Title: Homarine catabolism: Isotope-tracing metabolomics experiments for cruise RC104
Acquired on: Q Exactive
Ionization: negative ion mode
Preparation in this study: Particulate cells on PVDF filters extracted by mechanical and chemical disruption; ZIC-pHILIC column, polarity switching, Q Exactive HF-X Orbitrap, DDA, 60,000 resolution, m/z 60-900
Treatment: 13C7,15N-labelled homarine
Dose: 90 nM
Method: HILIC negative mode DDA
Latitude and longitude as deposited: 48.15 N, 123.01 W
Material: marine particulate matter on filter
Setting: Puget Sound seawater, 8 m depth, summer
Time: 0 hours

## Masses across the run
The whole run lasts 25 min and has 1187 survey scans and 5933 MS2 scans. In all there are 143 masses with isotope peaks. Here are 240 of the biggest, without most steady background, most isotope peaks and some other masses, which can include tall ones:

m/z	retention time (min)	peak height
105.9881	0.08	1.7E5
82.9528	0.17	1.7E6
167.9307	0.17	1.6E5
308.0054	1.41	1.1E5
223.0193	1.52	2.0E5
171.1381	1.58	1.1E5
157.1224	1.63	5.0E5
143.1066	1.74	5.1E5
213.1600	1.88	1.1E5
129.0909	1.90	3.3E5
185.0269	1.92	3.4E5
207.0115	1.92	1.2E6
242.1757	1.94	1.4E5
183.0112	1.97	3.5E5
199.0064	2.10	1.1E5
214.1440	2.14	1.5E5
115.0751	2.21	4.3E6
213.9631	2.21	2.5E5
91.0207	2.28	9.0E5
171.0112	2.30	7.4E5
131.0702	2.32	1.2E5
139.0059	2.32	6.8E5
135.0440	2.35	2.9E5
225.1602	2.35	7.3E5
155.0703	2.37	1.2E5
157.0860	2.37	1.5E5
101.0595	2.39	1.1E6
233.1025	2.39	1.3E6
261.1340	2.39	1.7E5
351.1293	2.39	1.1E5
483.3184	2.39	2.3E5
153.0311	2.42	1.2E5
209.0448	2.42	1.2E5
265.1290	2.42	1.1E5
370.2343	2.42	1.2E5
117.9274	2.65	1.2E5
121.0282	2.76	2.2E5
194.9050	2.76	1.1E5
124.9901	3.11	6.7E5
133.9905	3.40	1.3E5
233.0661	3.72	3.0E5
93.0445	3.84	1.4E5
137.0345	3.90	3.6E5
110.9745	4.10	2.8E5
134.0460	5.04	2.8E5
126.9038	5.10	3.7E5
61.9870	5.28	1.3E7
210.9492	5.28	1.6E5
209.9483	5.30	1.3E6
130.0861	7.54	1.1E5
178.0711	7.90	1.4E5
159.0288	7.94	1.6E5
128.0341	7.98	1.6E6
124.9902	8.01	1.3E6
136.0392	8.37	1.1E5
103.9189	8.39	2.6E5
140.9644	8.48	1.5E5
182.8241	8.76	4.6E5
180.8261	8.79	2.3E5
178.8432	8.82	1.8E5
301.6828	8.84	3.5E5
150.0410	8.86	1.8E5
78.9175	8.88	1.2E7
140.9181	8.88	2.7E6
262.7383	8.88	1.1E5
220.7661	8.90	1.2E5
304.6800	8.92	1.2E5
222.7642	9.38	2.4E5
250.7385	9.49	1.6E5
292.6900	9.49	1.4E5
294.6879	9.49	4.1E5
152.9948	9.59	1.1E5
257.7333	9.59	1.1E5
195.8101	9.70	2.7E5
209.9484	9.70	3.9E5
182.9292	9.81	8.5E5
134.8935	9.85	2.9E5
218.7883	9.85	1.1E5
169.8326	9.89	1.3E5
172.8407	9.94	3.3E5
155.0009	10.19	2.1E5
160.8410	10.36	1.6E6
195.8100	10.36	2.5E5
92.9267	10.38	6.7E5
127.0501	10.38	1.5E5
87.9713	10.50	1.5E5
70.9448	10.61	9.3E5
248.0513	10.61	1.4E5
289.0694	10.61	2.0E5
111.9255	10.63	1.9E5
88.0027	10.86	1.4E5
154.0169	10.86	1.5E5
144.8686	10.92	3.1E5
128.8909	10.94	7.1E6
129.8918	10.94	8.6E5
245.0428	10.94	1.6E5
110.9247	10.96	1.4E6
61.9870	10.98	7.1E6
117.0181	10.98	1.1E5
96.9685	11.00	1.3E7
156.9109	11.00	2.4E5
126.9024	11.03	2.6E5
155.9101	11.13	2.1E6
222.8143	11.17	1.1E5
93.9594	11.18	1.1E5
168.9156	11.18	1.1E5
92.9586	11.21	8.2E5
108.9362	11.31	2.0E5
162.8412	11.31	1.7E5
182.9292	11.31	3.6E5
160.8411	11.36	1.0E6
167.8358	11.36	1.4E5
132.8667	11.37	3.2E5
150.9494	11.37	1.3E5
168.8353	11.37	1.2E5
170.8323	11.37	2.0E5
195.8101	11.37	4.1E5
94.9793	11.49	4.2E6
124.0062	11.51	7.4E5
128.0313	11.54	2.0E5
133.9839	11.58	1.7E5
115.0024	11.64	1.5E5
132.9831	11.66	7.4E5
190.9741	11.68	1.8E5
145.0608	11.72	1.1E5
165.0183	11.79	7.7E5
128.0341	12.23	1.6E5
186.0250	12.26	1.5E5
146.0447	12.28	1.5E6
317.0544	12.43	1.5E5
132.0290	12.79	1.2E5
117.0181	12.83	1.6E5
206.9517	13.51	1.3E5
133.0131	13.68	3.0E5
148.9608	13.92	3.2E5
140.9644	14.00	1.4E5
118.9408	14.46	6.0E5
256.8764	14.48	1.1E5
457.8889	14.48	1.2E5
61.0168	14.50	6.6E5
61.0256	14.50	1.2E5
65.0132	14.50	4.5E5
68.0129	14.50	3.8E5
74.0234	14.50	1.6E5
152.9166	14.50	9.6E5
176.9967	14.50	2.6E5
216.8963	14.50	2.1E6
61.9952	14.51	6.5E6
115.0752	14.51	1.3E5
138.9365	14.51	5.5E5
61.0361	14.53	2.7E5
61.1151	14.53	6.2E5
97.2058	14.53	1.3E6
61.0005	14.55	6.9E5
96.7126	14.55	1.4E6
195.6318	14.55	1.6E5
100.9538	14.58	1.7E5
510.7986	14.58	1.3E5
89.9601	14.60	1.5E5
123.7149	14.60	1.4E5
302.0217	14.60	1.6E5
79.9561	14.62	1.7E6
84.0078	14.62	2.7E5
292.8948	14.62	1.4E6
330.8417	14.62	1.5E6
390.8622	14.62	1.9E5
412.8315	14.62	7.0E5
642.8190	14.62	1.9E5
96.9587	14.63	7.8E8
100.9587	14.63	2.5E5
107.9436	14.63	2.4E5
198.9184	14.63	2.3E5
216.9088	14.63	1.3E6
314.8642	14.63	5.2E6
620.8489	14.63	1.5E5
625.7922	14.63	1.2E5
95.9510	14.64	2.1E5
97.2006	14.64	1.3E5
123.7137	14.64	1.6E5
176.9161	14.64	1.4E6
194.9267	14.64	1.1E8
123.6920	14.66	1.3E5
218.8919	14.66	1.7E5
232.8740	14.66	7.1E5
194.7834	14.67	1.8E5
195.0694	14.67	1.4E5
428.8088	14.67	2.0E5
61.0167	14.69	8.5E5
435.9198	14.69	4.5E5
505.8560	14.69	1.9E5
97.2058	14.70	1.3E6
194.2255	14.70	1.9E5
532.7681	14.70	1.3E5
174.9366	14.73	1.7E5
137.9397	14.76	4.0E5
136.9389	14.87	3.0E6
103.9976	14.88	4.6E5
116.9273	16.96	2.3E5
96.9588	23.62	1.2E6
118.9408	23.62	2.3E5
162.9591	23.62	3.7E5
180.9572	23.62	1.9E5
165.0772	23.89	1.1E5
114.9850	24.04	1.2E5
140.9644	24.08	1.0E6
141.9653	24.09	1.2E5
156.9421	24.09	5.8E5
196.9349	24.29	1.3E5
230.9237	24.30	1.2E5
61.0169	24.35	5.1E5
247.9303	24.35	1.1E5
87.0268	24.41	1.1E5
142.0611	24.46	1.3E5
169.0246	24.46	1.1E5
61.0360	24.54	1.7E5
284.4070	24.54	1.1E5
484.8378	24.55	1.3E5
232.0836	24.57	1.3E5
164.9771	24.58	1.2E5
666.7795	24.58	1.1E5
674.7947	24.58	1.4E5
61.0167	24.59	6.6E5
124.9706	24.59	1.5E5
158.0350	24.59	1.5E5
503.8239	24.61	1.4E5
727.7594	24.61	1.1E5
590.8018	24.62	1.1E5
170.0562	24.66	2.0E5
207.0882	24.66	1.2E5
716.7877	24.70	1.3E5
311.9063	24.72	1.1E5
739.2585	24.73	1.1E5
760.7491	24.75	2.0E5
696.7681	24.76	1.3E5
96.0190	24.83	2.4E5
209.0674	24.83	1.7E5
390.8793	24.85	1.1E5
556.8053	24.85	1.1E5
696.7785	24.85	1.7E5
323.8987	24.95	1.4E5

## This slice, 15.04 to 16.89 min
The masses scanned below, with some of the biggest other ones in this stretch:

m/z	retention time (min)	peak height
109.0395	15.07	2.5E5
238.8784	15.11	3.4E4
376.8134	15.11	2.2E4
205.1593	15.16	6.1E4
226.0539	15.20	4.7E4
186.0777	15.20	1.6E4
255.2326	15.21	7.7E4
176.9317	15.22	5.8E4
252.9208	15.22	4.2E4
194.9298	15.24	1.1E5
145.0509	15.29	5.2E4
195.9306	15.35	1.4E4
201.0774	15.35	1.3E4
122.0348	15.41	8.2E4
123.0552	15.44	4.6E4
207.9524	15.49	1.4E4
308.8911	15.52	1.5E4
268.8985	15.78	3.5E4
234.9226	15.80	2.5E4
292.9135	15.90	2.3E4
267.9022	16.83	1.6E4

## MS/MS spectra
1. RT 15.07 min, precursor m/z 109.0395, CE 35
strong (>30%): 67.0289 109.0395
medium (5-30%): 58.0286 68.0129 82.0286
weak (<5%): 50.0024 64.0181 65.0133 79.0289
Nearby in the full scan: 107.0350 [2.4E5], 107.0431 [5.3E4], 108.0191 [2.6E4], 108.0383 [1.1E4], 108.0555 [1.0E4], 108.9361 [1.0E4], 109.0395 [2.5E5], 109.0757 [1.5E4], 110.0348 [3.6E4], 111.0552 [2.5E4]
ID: Precursor loses HCN to 82.0286, C2H2O to 67.0289.

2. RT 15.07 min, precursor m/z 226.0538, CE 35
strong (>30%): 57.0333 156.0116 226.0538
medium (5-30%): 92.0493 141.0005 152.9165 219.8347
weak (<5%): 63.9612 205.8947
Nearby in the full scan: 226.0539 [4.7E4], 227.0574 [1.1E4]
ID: Best ion formula, uncertain: C10H12NO3S-. The call may need more than this one scan.

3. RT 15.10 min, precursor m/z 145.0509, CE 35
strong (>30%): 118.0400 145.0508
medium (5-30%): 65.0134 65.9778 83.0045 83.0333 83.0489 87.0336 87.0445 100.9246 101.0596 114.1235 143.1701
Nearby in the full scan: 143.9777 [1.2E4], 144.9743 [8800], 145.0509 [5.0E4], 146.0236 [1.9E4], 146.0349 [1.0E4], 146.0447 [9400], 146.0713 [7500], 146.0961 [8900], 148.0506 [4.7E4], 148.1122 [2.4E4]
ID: Best ion formula, uncertain: C6H9O4-. The call may need more than this one scan. Much of the strong signal is not assigned to this ion.

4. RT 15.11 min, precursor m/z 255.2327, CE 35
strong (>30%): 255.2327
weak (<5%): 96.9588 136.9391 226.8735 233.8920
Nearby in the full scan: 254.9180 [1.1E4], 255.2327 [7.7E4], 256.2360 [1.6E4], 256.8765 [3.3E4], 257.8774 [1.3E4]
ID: Best ion formula, uncertain: C16H31O2-.

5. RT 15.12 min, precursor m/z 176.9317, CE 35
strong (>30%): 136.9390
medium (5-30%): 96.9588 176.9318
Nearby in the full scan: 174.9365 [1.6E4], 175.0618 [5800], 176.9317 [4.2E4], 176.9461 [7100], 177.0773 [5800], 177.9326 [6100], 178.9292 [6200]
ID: Reads as inorganic or metal-containing ion.

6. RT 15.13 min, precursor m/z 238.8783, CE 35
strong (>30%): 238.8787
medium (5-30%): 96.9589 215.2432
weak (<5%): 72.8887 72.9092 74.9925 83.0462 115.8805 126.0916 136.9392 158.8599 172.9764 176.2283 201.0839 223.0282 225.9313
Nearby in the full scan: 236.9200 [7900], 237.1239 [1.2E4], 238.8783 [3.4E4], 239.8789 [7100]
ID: Reads as inorganic or metal-containing ion. A better scan would help confirm this.

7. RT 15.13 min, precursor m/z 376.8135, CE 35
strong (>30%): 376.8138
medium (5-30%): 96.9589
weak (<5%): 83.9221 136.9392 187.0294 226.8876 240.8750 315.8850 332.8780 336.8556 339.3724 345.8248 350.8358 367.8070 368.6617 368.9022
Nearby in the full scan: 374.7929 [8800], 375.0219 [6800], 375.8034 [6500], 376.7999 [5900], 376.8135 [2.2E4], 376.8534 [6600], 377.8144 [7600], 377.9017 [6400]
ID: Reads as inorganic or metal-containing ion.

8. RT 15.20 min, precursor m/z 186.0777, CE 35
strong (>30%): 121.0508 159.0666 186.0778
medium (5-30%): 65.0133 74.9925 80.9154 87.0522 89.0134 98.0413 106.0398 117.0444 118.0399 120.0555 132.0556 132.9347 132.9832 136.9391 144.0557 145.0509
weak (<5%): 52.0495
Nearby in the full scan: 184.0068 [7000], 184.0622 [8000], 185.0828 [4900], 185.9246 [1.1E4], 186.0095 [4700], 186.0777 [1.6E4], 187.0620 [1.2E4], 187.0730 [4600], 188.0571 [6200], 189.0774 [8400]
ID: Composition C9H8N5-; not identified further. A better scan would help confirm this.

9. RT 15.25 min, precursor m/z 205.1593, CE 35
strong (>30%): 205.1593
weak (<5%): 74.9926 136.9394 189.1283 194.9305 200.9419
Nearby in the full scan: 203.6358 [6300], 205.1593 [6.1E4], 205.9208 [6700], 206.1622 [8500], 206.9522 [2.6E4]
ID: Best ion formula, uncertain: C14H21O-.

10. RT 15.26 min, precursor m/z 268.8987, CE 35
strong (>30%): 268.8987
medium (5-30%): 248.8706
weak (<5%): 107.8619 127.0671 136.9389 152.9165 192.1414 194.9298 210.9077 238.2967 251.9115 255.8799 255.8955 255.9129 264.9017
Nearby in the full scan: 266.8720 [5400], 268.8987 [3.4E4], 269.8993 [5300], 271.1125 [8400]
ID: Reads as inorganic or metal-containing ion.

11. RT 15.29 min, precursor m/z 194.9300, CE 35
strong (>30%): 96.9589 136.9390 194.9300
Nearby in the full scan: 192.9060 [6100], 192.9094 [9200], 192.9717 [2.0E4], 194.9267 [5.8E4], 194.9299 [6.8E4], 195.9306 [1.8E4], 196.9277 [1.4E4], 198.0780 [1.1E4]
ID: Reads as inorganic or metal-containing ion.

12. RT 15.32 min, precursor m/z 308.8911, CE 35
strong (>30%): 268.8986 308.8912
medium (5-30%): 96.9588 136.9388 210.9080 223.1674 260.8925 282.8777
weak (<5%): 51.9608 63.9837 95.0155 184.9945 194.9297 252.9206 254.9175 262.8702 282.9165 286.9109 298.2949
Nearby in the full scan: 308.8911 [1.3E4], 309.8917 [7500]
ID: Reads as inorganic or metal-containing ion.

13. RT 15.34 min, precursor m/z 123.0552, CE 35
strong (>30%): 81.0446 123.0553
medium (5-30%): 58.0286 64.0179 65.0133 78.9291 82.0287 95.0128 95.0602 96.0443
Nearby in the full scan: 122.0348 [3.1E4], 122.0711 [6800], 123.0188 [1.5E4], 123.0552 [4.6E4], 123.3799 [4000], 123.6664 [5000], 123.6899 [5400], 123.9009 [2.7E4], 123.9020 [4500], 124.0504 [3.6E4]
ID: Precursor loses CO to 95.0602, C2H2O to 81.0446.

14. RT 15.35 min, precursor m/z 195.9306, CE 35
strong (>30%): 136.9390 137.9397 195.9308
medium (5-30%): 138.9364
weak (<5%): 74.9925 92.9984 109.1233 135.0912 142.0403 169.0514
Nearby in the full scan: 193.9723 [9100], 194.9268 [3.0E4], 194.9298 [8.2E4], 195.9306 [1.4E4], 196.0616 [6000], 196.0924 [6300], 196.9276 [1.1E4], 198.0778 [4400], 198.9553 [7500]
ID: Reads as inorganic or metal-containing ion.

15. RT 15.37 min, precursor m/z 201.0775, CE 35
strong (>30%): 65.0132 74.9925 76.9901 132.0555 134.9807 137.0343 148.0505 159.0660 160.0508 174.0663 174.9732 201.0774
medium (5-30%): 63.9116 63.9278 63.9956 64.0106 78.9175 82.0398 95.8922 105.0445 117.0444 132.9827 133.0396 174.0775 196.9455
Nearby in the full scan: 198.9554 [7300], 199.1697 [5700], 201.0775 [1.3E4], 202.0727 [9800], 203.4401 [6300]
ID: Precursor loses HCN to 174.0663.

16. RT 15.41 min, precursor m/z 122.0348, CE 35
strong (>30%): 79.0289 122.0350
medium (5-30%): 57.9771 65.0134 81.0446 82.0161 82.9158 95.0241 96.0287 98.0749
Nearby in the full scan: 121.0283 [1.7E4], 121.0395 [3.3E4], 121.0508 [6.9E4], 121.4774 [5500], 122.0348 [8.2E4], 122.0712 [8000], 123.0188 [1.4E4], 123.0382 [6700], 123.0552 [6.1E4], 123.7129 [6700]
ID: Precursor loses HCN to 95.0241, HNCO to 79.0289.

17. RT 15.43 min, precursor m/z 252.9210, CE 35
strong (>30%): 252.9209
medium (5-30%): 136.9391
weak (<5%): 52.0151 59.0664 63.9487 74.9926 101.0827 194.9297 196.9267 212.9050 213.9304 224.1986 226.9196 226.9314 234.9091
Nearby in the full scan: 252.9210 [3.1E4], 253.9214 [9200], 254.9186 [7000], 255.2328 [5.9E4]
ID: Reads as inorganic or metal-containing ion.

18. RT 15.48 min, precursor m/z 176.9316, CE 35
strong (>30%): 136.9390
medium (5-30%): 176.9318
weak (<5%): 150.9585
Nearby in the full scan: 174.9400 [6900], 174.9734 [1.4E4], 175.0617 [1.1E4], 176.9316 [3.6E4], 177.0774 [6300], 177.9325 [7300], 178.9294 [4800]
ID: Reads as inorganic or metal-containing ion.

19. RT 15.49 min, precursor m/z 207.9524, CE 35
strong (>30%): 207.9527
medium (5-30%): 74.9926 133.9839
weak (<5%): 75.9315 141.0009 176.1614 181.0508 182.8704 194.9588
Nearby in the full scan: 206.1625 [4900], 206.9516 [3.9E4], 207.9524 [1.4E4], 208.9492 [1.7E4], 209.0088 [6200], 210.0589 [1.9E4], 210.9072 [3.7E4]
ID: Reads as inorganic or metal-containing ion. A better scan would help confirm this.

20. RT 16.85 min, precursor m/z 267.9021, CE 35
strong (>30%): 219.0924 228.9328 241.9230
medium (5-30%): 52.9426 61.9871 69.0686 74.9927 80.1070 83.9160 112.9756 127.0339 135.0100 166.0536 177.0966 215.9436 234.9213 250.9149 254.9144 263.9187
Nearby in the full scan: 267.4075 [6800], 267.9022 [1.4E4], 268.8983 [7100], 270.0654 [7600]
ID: Reads as inorganic or metal-containing ion.

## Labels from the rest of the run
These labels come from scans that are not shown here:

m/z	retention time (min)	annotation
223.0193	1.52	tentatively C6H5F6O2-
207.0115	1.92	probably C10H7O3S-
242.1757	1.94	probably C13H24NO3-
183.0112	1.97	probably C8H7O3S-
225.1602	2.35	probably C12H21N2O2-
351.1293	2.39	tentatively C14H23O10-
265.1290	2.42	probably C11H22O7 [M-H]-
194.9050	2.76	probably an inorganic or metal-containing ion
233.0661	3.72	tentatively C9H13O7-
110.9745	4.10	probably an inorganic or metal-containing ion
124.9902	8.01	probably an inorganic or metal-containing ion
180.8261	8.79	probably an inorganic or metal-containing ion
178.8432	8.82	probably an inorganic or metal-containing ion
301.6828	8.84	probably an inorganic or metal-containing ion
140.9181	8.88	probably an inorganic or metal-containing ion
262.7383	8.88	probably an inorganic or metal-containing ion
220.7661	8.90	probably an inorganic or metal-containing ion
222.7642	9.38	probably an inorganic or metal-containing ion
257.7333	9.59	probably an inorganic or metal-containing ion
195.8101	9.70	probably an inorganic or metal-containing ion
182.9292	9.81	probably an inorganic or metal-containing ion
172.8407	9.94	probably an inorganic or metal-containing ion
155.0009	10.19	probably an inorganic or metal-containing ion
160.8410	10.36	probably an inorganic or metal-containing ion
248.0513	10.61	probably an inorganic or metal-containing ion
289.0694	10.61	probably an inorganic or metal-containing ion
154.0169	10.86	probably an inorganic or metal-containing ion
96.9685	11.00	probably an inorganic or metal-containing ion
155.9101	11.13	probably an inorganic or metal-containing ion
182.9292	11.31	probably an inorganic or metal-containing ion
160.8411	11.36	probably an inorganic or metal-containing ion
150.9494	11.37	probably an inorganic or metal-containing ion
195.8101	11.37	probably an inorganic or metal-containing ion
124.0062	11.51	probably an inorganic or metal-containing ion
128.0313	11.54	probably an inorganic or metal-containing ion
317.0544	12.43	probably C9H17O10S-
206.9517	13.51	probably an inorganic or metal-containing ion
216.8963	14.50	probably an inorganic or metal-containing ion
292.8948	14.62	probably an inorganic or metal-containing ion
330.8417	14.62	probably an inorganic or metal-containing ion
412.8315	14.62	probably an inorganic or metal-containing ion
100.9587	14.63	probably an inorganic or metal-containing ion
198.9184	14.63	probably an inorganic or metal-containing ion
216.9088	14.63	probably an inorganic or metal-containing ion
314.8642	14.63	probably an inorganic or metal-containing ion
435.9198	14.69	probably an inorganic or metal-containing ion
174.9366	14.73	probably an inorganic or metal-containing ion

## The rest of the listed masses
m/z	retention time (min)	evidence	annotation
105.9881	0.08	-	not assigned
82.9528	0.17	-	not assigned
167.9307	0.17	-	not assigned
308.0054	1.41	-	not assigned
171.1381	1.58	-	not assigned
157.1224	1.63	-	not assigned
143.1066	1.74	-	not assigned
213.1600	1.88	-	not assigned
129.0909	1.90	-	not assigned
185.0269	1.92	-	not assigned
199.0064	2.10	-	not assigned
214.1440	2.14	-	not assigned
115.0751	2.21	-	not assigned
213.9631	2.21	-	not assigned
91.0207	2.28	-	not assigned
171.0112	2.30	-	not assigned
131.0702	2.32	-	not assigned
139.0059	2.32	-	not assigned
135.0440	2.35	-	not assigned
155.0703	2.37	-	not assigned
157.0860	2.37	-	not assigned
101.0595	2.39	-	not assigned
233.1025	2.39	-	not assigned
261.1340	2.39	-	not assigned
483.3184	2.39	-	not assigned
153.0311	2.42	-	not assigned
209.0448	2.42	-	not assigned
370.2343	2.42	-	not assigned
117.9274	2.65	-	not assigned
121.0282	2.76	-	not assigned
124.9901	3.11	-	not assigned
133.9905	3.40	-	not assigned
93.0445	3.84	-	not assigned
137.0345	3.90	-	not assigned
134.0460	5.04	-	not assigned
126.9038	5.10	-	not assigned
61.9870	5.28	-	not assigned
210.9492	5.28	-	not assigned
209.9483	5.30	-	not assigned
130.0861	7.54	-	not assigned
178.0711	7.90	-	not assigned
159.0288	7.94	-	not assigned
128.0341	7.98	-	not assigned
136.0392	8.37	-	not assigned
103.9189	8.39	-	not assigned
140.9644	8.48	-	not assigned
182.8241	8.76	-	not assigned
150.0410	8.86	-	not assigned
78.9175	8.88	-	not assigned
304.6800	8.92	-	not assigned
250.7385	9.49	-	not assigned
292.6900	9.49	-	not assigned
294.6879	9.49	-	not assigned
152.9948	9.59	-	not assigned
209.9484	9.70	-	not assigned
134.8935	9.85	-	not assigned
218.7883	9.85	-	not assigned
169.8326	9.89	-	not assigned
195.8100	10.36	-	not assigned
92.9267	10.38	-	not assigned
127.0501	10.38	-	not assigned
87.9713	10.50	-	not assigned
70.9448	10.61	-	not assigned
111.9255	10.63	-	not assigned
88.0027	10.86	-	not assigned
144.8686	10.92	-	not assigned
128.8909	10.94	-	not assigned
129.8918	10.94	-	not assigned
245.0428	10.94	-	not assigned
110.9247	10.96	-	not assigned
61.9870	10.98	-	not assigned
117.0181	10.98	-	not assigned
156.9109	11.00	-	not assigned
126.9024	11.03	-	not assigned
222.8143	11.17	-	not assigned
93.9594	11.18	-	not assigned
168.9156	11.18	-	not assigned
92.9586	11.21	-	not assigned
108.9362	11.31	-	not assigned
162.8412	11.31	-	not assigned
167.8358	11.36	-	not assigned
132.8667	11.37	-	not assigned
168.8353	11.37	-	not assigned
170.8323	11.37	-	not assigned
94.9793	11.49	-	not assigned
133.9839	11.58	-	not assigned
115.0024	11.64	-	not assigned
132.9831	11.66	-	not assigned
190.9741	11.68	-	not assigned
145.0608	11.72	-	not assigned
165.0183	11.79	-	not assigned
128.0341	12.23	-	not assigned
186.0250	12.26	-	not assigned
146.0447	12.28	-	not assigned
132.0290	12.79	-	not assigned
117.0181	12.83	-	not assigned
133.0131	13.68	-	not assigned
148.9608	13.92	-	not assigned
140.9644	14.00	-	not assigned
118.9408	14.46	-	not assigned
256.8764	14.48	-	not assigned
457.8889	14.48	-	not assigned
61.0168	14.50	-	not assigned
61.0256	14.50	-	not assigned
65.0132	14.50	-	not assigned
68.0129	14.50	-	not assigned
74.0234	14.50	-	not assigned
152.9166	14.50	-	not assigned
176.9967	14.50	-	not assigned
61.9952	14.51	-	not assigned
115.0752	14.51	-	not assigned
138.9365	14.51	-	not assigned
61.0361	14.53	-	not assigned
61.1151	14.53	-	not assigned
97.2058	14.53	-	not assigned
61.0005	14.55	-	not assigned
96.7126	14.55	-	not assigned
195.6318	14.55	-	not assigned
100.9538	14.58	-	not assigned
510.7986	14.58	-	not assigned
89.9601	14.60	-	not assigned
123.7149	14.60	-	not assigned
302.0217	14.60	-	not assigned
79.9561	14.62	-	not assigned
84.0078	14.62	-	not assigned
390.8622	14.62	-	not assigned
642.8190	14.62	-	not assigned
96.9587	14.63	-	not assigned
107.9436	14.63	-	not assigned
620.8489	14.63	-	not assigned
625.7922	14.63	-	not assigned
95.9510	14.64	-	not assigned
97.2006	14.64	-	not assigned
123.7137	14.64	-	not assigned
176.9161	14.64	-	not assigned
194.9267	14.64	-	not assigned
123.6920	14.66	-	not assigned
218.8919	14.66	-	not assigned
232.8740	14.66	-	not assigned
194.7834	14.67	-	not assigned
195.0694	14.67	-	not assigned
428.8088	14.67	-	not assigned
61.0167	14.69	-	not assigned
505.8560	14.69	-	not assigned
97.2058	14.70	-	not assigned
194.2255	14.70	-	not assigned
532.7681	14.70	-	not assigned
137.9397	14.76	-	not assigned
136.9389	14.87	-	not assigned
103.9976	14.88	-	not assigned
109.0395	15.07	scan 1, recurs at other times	not assigned (perhaps background, or a peak's tail)
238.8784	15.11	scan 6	probably an inorganic or metal-containing ion
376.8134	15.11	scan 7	probably an inorganic or metal-containing ion
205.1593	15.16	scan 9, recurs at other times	tentatively C14H21O- (perhaps background, or a peak's tail)
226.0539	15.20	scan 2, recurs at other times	tentatively C10H12NO3S- (perhaps background, or a peak's tail)
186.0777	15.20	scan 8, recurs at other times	probably C9H8N5- (perhaps background, or a peak's tail)
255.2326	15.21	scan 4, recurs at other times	tentatively C16H31O2- (perhaps background, or a peak's tail)
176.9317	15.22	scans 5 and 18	probably an inorganic or metal-containing ion
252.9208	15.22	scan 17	probably an inorganic or metal-containing ion
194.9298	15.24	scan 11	probably an inorganic or metal-containing ion
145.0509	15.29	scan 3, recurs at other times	tentatively C6H9O4- (the spectrum may be mixed) (perhaps background, or a peak's tail)
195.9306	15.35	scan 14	probably an inorganic or metal-containing ion
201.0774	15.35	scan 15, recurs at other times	not assigned (perhaps background, or a peak's tail)
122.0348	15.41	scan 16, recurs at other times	not assigned (perhaps background, or a peak's tail)
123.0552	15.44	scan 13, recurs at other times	not assigned (perhaps background, or a peak's tail)
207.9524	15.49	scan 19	probably an inorganic or metal-containing ion
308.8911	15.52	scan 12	probably an inorganic or metal-containing ion
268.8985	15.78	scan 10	probably an inorganic or metal-containing ion
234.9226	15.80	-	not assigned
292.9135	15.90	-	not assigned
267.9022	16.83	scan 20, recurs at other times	probably an inorganic or metal-containing ion (perhaps background, or a peak's tail)
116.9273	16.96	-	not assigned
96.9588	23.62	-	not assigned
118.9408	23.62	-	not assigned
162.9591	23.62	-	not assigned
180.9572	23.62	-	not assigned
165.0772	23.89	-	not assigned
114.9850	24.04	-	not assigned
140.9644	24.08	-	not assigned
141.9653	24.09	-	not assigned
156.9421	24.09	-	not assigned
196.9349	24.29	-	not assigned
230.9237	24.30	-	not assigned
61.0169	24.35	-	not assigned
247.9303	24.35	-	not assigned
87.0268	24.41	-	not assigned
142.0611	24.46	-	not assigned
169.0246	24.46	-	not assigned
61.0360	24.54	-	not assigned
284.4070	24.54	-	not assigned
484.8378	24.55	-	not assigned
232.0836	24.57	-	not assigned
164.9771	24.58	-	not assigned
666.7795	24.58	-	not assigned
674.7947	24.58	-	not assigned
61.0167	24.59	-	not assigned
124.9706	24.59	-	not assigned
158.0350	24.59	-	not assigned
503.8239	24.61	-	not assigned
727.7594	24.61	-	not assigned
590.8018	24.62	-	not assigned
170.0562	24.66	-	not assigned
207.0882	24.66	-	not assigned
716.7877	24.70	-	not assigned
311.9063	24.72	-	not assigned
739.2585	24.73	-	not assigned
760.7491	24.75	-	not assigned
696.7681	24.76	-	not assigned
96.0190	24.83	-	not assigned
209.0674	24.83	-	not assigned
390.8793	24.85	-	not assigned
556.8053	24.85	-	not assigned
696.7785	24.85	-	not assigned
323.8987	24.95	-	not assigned